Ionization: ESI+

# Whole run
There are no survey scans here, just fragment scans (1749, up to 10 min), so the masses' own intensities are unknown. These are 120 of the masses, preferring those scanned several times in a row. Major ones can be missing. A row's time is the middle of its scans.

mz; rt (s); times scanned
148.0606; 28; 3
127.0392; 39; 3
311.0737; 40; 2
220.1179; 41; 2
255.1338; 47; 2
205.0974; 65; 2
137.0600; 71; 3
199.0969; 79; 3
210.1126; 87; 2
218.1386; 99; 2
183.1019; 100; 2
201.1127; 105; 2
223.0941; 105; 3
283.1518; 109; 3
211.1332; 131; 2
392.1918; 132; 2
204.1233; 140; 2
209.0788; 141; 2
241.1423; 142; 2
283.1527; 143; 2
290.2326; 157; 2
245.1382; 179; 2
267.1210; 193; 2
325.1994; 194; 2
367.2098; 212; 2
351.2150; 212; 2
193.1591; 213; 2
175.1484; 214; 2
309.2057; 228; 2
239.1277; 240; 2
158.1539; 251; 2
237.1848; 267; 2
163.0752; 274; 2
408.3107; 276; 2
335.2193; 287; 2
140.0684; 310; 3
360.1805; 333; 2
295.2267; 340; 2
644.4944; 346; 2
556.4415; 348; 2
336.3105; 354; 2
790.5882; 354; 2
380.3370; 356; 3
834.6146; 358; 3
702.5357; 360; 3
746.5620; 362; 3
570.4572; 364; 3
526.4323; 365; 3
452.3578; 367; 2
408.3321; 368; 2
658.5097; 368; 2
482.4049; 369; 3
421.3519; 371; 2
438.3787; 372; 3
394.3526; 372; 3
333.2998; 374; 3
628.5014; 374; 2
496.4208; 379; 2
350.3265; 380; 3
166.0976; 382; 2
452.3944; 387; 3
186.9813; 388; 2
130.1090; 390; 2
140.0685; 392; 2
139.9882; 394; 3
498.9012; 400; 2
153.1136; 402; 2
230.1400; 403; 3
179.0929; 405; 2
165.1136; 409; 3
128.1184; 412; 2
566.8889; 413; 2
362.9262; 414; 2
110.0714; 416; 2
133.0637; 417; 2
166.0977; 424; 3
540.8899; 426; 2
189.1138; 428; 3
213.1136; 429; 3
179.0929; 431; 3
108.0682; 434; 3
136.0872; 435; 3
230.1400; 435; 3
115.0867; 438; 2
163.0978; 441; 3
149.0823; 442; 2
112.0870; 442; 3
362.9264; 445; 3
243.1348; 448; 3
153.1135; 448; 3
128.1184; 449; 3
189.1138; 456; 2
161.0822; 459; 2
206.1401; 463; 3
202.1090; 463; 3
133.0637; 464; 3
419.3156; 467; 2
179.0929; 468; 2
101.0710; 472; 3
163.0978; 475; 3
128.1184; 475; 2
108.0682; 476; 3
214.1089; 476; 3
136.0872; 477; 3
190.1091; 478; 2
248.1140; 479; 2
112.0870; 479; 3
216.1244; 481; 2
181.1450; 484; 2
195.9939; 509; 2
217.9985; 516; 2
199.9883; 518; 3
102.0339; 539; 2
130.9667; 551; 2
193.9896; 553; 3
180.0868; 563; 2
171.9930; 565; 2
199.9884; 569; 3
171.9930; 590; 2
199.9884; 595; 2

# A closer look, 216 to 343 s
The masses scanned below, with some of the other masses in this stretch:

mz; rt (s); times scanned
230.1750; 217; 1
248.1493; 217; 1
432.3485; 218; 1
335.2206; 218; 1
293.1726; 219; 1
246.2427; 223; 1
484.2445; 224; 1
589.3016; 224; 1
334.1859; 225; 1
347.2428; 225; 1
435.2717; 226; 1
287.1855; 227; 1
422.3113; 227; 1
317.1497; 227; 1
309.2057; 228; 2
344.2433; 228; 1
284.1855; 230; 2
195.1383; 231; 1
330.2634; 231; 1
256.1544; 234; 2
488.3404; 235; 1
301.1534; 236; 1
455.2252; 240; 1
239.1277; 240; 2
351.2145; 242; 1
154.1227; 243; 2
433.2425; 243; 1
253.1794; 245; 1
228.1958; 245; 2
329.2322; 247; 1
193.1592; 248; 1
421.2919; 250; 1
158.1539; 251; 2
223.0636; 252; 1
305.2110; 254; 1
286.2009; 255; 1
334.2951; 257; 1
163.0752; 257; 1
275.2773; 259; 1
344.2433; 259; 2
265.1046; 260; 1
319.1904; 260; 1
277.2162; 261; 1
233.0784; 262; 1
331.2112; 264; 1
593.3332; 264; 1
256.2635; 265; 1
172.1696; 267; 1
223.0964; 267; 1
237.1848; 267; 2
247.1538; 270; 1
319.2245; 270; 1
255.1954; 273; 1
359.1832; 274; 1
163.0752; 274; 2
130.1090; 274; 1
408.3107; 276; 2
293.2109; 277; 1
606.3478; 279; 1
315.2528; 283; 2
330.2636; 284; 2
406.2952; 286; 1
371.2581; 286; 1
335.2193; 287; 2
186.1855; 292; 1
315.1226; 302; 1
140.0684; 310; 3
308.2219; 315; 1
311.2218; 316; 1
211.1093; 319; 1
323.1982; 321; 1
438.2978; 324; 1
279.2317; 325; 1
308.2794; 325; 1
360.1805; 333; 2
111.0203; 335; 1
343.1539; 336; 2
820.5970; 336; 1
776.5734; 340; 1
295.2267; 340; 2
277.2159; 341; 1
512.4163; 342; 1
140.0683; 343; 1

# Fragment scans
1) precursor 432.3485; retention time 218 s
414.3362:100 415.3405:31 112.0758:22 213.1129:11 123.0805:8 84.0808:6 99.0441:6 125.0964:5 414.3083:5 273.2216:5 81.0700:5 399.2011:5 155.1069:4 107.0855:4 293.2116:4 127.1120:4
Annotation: Likely formula C27H45NO3 ([M+H]+, ion C27H46NO3+). A better scan would help confirm this.
Assigned peaks:
81.0700 C6H9+
84.0808 C5H10N+
99.0441 C5H7O2+
107.0855 C8H11+
112.0758 C6H10NO+
123.0805 C8H11O+
125.0964 C8H13O+
127.1120 C8H15O+
155.1069 C9H15O2+
273.2216 C19H29O+
293.2116 C18H29O3+
414.3362 C27H44NO2+ (H2O lost)
Structure candidates for C27H45NO3 [M+H]+, most likely first:
CC1CNC2C(C)C3C(CC4C5CCC6CC(O)CCC6(C)C5CCC43C)OC2(O)C1 0.06
CC1CNC2(CC1O)OC1CC3C4CCC5CC(O)CCC5(C)C4CCC3(C)C1C2C 0.04
Peimine, CC1CCC2N(C1)CC1C3CC4C(CC(O)C5CC(O)CCC54C)C3CCC1C2(C)O 0.03
not listed 0.87

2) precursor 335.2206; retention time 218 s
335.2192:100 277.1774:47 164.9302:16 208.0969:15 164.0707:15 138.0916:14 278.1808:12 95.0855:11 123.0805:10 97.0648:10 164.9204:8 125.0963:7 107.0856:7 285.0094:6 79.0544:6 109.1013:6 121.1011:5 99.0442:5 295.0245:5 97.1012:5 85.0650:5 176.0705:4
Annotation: Small ions: 125.0963 C8H13O+, 123.0805 C8H11O+, 121.1011 C9H13+, 109.1013 C8H13+, 107.0856 C8H11+, 99.0442 C5H7O2+, 97.1012 C7H13+, 97.0648 C6H9O+, 95.0855 C7H11+, 85.0650 C5H9O+, 79.0544 C6H7+. No formula scored well. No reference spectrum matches.

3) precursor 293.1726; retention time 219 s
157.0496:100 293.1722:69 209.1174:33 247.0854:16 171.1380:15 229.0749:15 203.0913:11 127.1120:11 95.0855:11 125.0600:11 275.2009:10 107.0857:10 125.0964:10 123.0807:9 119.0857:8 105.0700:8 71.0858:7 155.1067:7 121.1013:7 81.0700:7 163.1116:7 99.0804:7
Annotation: Small ions: 171.1380 C10H19O2+, 163.1116 C11H15O+, 157.0496 C7H9O4+, 155.1067 C9H15O2+, 127.1120 C8H15O+, 125.0964 C8H13O+, 125.0600 C7H9O2+, 123.0807 C8H11O+, 121.1013 C9H13+, 107.0857 C8H11+, 99.0804 C6H11O+, 95.0855 C7H11+, 81.0700 C6H9+, 71.0858 C5H11+. No formula scored well. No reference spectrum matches.

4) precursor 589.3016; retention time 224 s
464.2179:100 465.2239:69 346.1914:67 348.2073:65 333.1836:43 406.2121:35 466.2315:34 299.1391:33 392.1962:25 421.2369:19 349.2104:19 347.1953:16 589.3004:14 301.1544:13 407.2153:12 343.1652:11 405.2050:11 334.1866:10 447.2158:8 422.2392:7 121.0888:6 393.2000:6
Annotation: Likely formula C33H40N4O6 ([M+H]+, ion C33H41N4O6+). Class: Tetrapyrroles and derivatives.
Assigned peaks:
299.1391 C17H19N2O3+
301.1544 C17H21N2O3+
333.1836 C21H23N3O+•
343.1652 C19H23N2O4+
346.1914 C22H24N3O+
348.2073 C22H26N3O+
392.1962 C23H26N3O3+
405.2050 C24H27N3O3+•
406.2121 C24H28N3O3+
421.2369 C27H33O4+
464.2179 C26H30N3O5+
589.3004 C33H41N4O6+ precursor
Structure candidates for C33H40N4O6 [M+H]+, most likely first:
CC=C1C(=CC2=NC(=Cc3[nH]c(CC4NC(=O)C(CC)=C4C)c(C)c3CCC(=O)O)C(CCC(=O)O)=C2C)NC(=O)C1C (in silico) 0.13
not listed 0.87

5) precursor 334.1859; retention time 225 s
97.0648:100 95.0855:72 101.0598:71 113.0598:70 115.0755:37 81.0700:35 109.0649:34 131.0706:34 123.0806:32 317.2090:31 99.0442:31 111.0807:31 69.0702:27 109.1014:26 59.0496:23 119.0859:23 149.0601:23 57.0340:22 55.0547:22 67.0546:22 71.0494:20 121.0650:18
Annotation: Likely formula C15H24O7 ([M+NH4]+, ion C15H28NO7+).
Assigned peaks:
55.0547 C4H7+
57.0340 C3H5O+
59.0496 C3H7O+
67.0546 C5H7+
69.0702 C5H9+
71.0494 C4H7O+
81.0700 C6H9+
95.0855 C7H11+
97.0648 C6H9O+
99.0442 C5H7O2+
101.0598 C5H9O2+
109.0649 C7H9O+
109.1014 C8H13+
111.0807 C7H11O+
113.0598 C6H9O2+
115.0755 C6H11O2+
119.0859 C9H11+
121.0650 C8H9O+
123.0806 C8H11O+
131.0706 C6H11O3+
149.0601 C9H9O2+
Structure candidates for C15H24O7 [M+NH4]+, most likely first:
CC1(C)OCC(C2OC(C)(C)OC2C2OC(C)(C)OC2=O)O1 0.11
not listed 0.89

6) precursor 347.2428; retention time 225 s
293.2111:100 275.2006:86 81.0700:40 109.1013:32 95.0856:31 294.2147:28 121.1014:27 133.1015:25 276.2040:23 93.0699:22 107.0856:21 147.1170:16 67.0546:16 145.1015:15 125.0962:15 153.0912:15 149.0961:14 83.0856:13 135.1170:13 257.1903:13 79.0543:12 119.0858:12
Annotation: Likely formula C18H34O6 ([M+H]+, ion C18H35O6+). Class: Fatty Acyls.
Assigned peaks:
67.0546 C5H7+
79.0543 C6H7+
81.0700 C6H9+
83.0856 C6H11+
93.0699 C7H9+
95.0856 C7H11+
107.0856 C8H11+
109.1013 C8H13+
119.0858 C9H11+
121.1014 C9H13+
125.0962 C8H13O+
133.1015 C10H13+
135.1170 C10H15+
145.1015 C11H13+
147.1170 C11H15+
149.0961 C10H13O+
153.0912 C9H13O2+
257.1903 C18H25O+
275.2006 C18H27O2+
293.2111 C18H29O3+ (3 H2O lost)

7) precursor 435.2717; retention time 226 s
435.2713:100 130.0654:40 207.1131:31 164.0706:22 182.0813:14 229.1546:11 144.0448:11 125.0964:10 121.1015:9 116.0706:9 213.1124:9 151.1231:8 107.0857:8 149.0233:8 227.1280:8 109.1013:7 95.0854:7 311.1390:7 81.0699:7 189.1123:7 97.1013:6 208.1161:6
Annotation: Small ions: 151.1231 C9H15N2+, 130.0654 C9H8N+, 125.0964 C8H13O+, 121.1015 C9H13+, 116.0706 C5H10NO2+, 109.1013 C8H13+, 107.0857 C8H11+, 97.1013 C7H13+, 95.0854 C7H11+, 81.0699 C6H9+. Candidate ion formulas, none certain: C21H35N6O4+, score 0.30. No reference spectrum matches.

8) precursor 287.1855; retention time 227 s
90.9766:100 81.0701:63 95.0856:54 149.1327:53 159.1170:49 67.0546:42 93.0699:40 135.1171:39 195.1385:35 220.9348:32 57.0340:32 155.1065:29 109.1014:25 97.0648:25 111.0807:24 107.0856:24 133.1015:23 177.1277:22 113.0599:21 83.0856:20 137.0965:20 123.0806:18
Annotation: Tentative composition C15H27O5+.
Assigned peaks:
57.0340 C3H5O+
67.0546 C5H7+
81.0701 C6H9+
83.0856 C6H11+
93.0699 C7H9+
95.0856 C7H11+
97.0648 C6H9O+
107.0856 C8H11+
109.1014 C8H13+
111.0807 C7H11O+
113.0599 C6H9O2+
123.0806 C8H11O+
133.1015 C10H13+
135.1171 C10H15+
137.0965 C9H13O+
149.1327 C11H17+
155.1065 C9H15O2+
159.1170 C12H15+
177.1277 C12H17O+
195.1385 C12H19O2+ (C3H8O3 lost)

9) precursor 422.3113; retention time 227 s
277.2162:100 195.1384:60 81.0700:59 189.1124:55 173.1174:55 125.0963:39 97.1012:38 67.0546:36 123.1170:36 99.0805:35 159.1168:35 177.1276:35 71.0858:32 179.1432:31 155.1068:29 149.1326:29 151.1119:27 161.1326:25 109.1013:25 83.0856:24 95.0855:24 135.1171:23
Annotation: Likely the lipid MG 18:1;O3 (C21H40O7, [M+NH4]+).
Assigned peaks:
67.0546 C5H7+
71.0858 C5H11+
81.0700 C6H9+
83.0856 C6H11+
95.0855 C7H11+
97.1012 C7H13+
99.0805 C6H11O+
109.1013 C8H13+
123.1170 C9H15+
125.0963 C8H13O+
135.1171 C10H15+
149.1326 C11H17+
151.1119 C10H15O+
155.1068 C9H15O2+
159.1168 C12H15+
161.1326 C12H17+
173.1174 C9H17O3+
177.1276 C12H17O+
179.1432 C12H19O+
189.1124 C9H17O4+
195.1384 C12H19O2+
277.2162 C18H29O2+

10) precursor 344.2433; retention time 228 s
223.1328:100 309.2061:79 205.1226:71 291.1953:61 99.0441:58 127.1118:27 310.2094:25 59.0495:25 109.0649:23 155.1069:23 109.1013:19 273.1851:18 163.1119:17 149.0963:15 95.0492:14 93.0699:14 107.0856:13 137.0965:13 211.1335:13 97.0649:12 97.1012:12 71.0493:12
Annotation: Likely formula C18H30O5 ([M+NH4]+, ion C18H34NO5+).
Assigned peaks:
59.0495 C3H7O+
71.0493 C4H7O+
93.0699 C7H9+
95.0492 C6H7O+
97.0649 C6H9O+
97.1012 C7H13+
99.0441 C5H7O2+
107.0856 C8H11+
109.0649 C7H9O+
109.1013 C8H13+
127.1118 C8H15O+
137.0965 C9H13O+
149.0963 C10H13O+
155.1069 C9H15O2+
163.1119 C11H15O+
211.1335 C12H19O3+
273.1851 C18H25O2+
291.1953 C18H27O3+ (2 H2O + NH3 lost)
309.2061 C18H29O4+ (H2O + NH3 lost)

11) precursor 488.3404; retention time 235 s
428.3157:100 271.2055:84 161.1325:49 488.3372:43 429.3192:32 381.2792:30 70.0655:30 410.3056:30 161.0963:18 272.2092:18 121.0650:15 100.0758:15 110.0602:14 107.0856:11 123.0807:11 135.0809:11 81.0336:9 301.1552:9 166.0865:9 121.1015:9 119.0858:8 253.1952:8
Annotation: Small ions: 166.0865 C9H12NO2+, 161.1325 C12H17+, 135.0809 C9H11O+, 123.0807 C8H11O+, 121.1015 C9H13+, 121.0650 C8H9O+, 119.0858 C9H11+, 110.0602 C6H8NO+, 107.0856 C8H11+, 100.0758 C5H10NO+, 81.0336 C5H5O+, 70.0655 C4H8N+. No formula scored well. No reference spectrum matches.

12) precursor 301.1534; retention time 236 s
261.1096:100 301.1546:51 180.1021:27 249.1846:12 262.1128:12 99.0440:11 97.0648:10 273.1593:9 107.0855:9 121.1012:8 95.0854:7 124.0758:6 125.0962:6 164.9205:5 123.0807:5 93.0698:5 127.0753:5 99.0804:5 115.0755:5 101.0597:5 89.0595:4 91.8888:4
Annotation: Small ions: 125.0962 C8H13O+, 124.0758 C7H10NO+, 123.0807 C8H11O+, 121.1012 C9H13+, 107.0855 C8H11+, 99.0440 C5H7O2+, 97.0648 C6H9O+, 95.0854 C7H11+. No formula scored well. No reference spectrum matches.

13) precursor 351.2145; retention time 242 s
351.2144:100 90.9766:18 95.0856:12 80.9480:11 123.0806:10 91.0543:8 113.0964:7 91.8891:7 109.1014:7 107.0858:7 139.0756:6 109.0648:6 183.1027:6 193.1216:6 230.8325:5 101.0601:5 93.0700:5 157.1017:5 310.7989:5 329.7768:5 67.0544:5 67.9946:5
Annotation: Likely formula C18H32O5 ([M+Na]+, ion C18H32NaO5+). This ion alone may not settle the call.
Assigned peaks:
67.0544 C5H7+
91.0543 C7H7+
93.0700 C7H9+
95.0856 C7H11+
101.0601 C5H9O2+
107.0858 C8H11+
109.0648 C7H9O+
109.1014 C8H13+
113.0964 C7H13O+
123.0806 C8H11O+
139.0756 C8H11O2+
157.1017 C12H13+
183.1027 C10H15O3+
193.1216 C12H17O2+
351.2144 C18H32NaO5+ precursor

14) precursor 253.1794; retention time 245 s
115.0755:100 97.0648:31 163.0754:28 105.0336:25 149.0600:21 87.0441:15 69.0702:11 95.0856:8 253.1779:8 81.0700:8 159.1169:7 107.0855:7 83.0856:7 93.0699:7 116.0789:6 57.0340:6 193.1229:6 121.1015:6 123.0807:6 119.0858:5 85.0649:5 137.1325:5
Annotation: Likely formula C15H24O3 ([M+H]+, ion C15H25O3+).
Assigned peaks:
57.0340 C3H5O+
69.0702 C5H9+
81.0700 C6H9+
83.0856 C6H11+
85.0649 C5H9O+
87.0441 C4H7O2+
93.0699 C7H9+
95.0856 C7H11+
97.0648 C6H9O+
105.0336 C7H5O+
107.0855 C8H11+
115.0755 C6H11O2+
119.0858 C9H11+
121.1015 C9H13+
123.0807 C8H11O+
137.1325 C10H17+
159.1169 C12H15+
193.1229 C12H17O2+ (C3H8O lost)
253.1779 C15H25O3+ precursor

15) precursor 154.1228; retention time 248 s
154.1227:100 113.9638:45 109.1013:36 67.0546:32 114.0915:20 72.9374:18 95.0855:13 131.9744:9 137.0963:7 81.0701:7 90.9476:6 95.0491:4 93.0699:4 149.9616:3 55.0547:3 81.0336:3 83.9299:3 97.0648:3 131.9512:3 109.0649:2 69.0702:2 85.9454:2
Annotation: Tentative composition C9H16NO+.
Assigned peaks:
55.0547 C4H7+ (C5H9NO lost)
67.0546 C5H7+ (C4H9NO lost)
69.0702 C5H9+ (C4H7NO lost)
81.0336 C5H5O+ (C4H11N lost)
81.0701 C6H9+ (C3H7NO lost)
93.0699 C7H9+ (C2H7NO lost)
95.0491 C6H7O+ (C3H9N lost)
95.0855 C7H11+ (C2H5NO lost)
97.0648 C6H9O+ (C3H7N lost)
109.0649 C7H9O+ (C2H7N lost)
109.1013 C8H13+ (CH3NO lost)
114.0915 C6H12NO+ (C3H4 lost)
137.0963 C9H13O+ (NH3 lost)
154.1227 C9H16NO+ precursor

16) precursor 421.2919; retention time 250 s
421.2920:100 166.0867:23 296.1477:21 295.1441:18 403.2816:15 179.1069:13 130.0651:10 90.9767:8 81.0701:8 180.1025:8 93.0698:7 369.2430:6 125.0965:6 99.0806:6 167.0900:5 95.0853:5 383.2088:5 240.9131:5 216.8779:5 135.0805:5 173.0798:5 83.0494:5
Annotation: Losses from the precursor: H2O to 403.2816. Small ions: 166.0867 C9H12NO2+, 135.0805 C9H11O+, 130.0651 C9H8N+, 125.0965 C8H13O+, 99.0806 C6H11O+, 95.0853 C7H11+, 93.0698 C7H9+, 83.0494 C5H7O+, 81.0701 C6H9+. No formula scored well. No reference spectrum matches.

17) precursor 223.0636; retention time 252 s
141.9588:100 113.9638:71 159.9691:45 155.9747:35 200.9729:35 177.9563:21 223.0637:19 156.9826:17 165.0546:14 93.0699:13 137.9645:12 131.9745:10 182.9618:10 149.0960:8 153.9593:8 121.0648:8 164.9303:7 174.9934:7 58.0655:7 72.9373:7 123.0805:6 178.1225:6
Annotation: Likely inorganic or metal-containing ion.

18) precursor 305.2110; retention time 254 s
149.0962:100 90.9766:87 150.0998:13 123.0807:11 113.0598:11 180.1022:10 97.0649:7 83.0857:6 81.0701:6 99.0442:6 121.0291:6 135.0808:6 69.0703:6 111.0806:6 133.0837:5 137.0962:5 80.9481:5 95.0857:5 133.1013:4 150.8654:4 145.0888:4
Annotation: Likely formula C19H28O3 ([M+H]+, ion C19H29O3+). A better scan would help confirm this.
Assigned peaks:
69.0703 C5H9+
81.0701 C6H9+
83.0857 C6H11+
95.0857 C7H11+
97.0649 C6H9O+
99.0442 C5H7O2+
111.0806 C7H11O+
113.0598 C6H9O2+
121.0291 C7H5O2+
123.0807 C8H11O+
133.1013 C10H13+
135.0808 C9H11O+
137.0962 C9H13O+
149.0962 C10H13O+
Structure candidates for C19H28O3 [M+H]+, most likely first:
Cc1cc(C)c2c(c1C)OC(C)(CCCC(C)C(=O)O)CC2 (in silico) 0.14
not listed 0.86

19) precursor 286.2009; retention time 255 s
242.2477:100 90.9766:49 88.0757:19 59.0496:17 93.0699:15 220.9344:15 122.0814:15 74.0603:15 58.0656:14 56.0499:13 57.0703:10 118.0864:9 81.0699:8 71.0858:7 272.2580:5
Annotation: Ion formula C15H28NO4+; adduct and structure open. A better scan would help confirm this. Some main peaks are unassigned, so the spectrum may be mixed.

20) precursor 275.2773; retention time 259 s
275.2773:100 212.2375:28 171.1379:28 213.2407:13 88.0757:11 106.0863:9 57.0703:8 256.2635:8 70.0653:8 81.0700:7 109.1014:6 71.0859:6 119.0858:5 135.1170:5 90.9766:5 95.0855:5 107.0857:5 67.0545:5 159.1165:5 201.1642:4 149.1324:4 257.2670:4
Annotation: Losses from the precursor: H2O to 257.2670. Small ions: 71.0859 C5H11+, 70.0653 C4H8N+, 67.0545 C5H7+, 57.0703 C4H9+. No formula scored well. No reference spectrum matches.

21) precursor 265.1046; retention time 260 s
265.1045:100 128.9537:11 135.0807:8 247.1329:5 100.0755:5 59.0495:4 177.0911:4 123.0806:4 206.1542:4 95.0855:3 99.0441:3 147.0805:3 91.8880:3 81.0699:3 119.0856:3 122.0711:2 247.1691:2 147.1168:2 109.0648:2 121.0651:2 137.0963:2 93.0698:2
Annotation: Small ions: 137.0963 C9H13O+, 135.0807 C9H11O+, 123.0806 C8H11O+, 122.0711 C6H8N3+, 121.0651 C8H9O+, 119.0856 C9H11+, 109.0648 C7H9O+, 100.0755 C5H10NO+, 99.0441 C5H7O2+, 95.0855 C7H11+, 93.0698 C7H9+, 81.0699 C6H9+, 59.0495 C3H7O+. No formula scored well. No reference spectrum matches.

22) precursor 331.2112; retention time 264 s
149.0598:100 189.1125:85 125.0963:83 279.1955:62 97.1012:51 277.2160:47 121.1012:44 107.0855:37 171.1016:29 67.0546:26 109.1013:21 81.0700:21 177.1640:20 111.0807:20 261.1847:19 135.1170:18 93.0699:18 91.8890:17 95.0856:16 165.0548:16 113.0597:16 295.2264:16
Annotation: Likely formula C17H30O6 ([M+H]+, ion C17H31O6+).
Assigned peaks:
67.0546 C5H7+
81.0700 C6H9+
93.0699 C7H9+
95.0856 C7H11+
97.1012 C7H13+
107.0855 C8H11+
109.1013 C8H13+
111.0807 C7H11O+
113.0597 C6H9O2+
121.1012 C9H13+
125.0963 C8H13O+
135.1170 C10H15+
149.0598 C9H9O2+
165.0548 C9H9O3+
171.1016 C9H15O3+
177.1640 C13H21+
189.1125 C9H17O4+

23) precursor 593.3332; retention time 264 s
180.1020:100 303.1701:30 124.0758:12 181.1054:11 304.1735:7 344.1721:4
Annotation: Tentatively Urobilinogen, CCC1=C(C)C(Cc2[nH]c(Cc3[nH]c(CC4NC(=O)C(C)=C4CC)c(C)c3CCC(=O)O)c(CCC(=O)O)c2C)NC1=O (C33H44N4O6, [M+H]+). Class: Tetrapyrroles and derivatives.
Assigned peaks:
124.0758 C7H10NO+
180.1020 C10H14NO2+
303.1701 C17H23N2O3+
Structure candidates for C33H44N4O6 [M+H]+, most likely first:
Urobilinogen, CCC1=C(C)C(Cc2[nH]c(Cc3[nH]c(CC4NC(=O)C(C)=C4CC)c(C)c3CCC(=O)O)c(CCC(=O)O)c2C)NC1=O 0.64
CCC1=C(C)C(Cc2[nH]c(Cc3[nH]c(CC4NC(=O)C(CC)=C4C)c(C)c3CCC(=O)O)c(CCC(=O)O)c2C)NC1=O 0.06
not listed 0.30

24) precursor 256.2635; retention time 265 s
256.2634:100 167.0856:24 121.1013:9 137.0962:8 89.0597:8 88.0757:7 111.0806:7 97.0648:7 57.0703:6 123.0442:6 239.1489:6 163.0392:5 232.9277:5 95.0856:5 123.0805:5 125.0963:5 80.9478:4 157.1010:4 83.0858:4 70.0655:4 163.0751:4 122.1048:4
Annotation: Ion formula C16H34NO+; adduct and structure open. This ion alone may not settle the call.

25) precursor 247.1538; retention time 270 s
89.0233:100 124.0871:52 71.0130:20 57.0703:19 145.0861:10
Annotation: Tentatively dibutyl (s)-malate, CCCCOC(=O)CC(O)C(=O)OCCCC (C12H22O5, [M+H]+). Class: Hydroxy acids and derivatives.
Assigned peaks:
57.0703 C4H9+
71.0130 C3H3O2+
89.0233 C3H5O3+
145.0861 C7H13O3+
Structure candidates for C12H22O5 [M+H]+, most likely first:
dibutyl (s)-malate, CCCCOC(=O)CC(O)C(=O)OCCCC 0.67
not listed 0.33

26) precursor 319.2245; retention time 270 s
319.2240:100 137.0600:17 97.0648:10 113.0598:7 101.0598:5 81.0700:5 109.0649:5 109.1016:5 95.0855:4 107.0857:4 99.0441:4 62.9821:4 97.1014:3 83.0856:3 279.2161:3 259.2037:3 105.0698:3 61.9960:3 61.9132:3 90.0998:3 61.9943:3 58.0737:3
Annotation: A weak lead: FA 18:2;O, C18H32O3, [M+Na]+. This ion alone may not settle the call.
Assigned peaks:
81.0700 C6H9+
83.0856 C6H11+
95.0855 C7H11+
97.0648 C6H9O+
97.1014 C7H13+
99.0441 C5H7O2+
101.0598 C5H9O2+
105.0698 C8H9+
107.0857 C8H11+
109.0649 C7H9O+
109.1016 C8H13+
113.0598 C6H9O2+
137.0600 C8H9O2+
259.2037 C16H28NaO+ (C2H4O2 lost)
319.2240 C18H32NaO3+ precursor

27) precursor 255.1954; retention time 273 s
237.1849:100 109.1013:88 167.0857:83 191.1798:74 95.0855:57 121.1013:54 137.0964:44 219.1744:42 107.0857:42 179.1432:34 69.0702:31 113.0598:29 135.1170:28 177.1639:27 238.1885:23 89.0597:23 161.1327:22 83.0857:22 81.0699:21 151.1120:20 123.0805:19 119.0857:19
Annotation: Likely formula C15H26O3 ([M+H]+, ion C15H27O3+).
Assigned peaks:
69.0702 C5H9+
81.0699 C6H9+
83.0857 C6H11+
95.0855 C7H11+
107.0857 C8H11+
109.1013 C8H13+
113.0598 C6H9O2+
119.0857 C9H11+
121.1013 C9H13+
123.0805 C8H11O+
135.1170 C10H15+
137.0964 C9H13O+
151.1120 C10H15O+
161.1327 C12H17+
177.1639 C13H21+ (C2H6O3 lost)
179.1432 C12H19O+ (C3H8O2 lost)
191.1798 C14H23+ (CH2O2 + H2O lost)
219.1744 C15H23O+ (2 H2O lost)
237.1849 C15H25O2+ (H2O lost)

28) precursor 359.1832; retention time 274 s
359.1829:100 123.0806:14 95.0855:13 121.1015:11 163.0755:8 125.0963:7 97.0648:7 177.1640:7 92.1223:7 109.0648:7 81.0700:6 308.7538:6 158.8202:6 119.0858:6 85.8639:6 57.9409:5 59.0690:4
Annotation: Tentative composition C19H28NaO5+. This ion alone may not settle the call.
Assigned peaks:
81.0700 C6H9+
95.0855 C7H11+
97.0648 C6H9O+
109.0648 C7H9O+
119.0858 C9H11+
121.1015 C9H13+
123.0806 C8H11O+
125.0963 C8H13O+
163.0755 C10H11O2+
177.1640 C13H21+
359.1829 C19H28NaO5+ precursor

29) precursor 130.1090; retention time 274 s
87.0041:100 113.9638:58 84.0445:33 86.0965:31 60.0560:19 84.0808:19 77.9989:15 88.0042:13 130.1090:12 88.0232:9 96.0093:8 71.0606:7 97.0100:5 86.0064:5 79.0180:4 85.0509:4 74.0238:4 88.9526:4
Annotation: Likely formula C4H11N5 ([M+H]+, ion C4H12N5+). Some main peaks are unassigned, so the spectrum may be mixed.

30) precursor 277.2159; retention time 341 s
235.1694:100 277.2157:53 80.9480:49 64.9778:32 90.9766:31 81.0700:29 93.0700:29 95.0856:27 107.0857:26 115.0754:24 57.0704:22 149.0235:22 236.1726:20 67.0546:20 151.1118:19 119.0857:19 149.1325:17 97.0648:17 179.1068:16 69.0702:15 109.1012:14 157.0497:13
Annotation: Ion formula C18H29O2+; adduct and structure open.
Assigned peaks:
57.0704 C4H9+
67.0546 C5H7+
69.0702 C5H9+
81.0700 C6H9+
93.0700 C7H9+
95.0856 C7H11+
97.0648 C6H9O+
107.0857 C8H11+
109.1012 C8H13+
115.0754 C6H11O2+
119.0857 C9H11+
149.1325 C11H17+
151.1118 C10H15O+
179.1068 C11H15O2+ (C7H14 lost)
235.1694 C15H23O2+ (C3H6 lost)
277.2157 C18H29O2+ precursor

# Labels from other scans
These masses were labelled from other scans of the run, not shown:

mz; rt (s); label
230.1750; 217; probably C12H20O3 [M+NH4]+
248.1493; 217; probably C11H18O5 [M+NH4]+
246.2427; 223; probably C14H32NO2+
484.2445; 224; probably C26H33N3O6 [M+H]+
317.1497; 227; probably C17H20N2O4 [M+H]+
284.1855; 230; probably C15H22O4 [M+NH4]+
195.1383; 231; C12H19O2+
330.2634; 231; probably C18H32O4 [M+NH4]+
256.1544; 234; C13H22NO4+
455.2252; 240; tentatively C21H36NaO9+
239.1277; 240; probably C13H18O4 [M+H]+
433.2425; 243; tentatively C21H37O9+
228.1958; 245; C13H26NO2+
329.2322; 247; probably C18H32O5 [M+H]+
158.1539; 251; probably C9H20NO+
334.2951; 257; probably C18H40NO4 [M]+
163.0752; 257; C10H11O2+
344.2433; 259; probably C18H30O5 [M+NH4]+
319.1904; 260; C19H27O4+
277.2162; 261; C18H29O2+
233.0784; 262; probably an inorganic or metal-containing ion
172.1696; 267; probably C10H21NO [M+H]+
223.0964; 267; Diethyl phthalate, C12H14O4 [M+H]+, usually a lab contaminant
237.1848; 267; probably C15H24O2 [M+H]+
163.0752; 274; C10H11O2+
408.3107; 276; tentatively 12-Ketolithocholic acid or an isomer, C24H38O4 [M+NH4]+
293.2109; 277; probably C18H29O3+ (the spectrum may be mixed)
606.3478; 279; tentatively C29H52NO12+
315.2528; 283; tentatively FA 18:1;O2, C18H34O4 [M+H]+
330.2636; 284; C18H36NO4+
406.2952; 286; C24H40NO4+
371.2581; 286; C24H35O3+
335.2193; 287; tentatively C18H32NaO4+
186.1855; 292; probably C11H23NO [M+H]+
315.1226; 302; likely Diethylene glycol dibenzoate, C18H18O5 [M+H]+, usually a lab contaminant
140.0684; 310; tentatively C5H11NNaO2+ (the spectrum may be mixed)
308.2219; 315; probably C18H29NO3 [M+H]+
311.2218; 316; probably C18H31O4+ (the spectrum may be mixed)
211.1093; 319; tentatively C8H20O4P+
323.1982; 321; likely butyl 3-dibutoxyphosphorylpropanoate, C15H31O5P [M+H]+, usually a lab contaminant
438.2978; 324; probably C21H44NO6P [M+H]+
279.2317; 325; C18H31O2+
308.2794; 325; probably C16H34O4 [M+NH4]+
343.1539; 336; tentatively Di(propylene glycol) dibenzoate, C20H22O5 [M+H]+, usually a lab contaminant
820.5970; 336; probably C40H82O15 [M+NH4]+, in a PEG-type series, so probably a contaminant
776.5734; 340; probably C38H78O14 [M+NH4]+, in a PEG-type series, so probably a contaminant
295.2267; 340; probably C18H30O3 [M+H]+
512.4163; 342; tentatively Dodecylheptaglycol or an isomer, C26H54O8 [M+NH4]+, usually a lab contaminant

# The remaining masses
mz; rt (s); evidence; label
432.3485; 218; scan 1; probably C27H45NO3 [M+H]+
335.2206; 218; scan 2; unlabelled
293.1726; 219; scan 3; unlabelled
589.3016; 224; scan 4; probably C33H40N4O6 [M+H]+
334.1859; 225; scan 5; probably C15H24O7 [M+NH4]+
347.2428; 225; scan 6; probably C18H34O6 [M+H]+
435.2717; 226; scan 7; unlabelled
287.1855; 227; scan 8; tentatively C15H27O5+
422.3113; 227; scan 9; likely MG 18:1;O3, C21H40O7 [M+NH4]+
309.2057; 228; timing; probably [M+H-H2O]+ of the molecule that gives 344.2433 (C18H30O5)
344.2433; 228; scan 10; probably C18H30O5 [M+NH4]+
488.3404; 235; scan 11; unlabelled
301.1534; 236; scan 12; unlabelled
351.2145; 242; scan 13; probably C18H32O5 [M+Na]+
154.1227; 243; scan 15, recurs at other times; tentatively C9H16NO+ (perhaps background, or a peak's tail)
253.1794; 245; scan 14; probably C15H24O3 [M+H]+
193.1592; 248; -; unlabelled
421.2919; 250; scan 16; unlabelled
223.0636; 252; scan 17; probably an inorganic or metal-containing ion
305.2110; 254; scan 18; probably C19H28O3 [M+H]+
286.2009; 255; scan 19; probably C15H28NO4+ (the spectrum may be mixed)
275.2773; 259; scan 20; unlabelled
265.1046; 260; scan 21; unlabelled
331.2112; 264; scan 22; probably C17H30O6 [M+H]+
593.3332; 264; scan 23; tentatively Urobilinogen, C33H44N4O6 [M+H]+
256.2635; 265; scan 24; probably C16H34NO+
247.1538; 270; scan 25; tentatively dibutyl (s)-malate, C12H22O5 [M+H]+, usually a lab contaminant
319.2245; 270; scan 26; tentatively FA 18:2;O, C18H32O3 [M+Na]+
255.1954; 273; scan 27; probably C15H26O3 [M+H]+
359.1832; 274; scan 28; tentatively C19H28NaO5+
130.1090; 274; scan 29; probably C4H11N5 [M+H]+ (the spectrum may be mixed)
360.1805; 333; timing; probably [M+NH4]+ of the molecule that gives 343.1539 (tentatively Di(propylene glycol) dibenzoate), usually a lab contaminant
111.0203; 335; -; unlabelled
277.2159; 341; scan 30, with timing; probably [M+H-H2O]+ of the molecule that gives 295.2267 (C18H30O3)
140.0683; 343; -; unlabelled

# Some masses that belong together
- At 228 s, 2 masses probably come from one molecule, C18H30O5: 344.2433 [M+NH4]+ and 309.2057 [M+H-H2O]+.
- At 336 s, 2 masses probably come from one molecule, tentatively Di(propylene glycol) dibenzoate (C20H22O5), usually a lab contaminant: 343.1539 [M+H]+ and 360.1805 [M+NH4]+.
- At 340 s, 2 masses probably come from one molecule, C18H30O3: 295.2267 [M+H]+ and 277.2159 [M+H-H2O]+.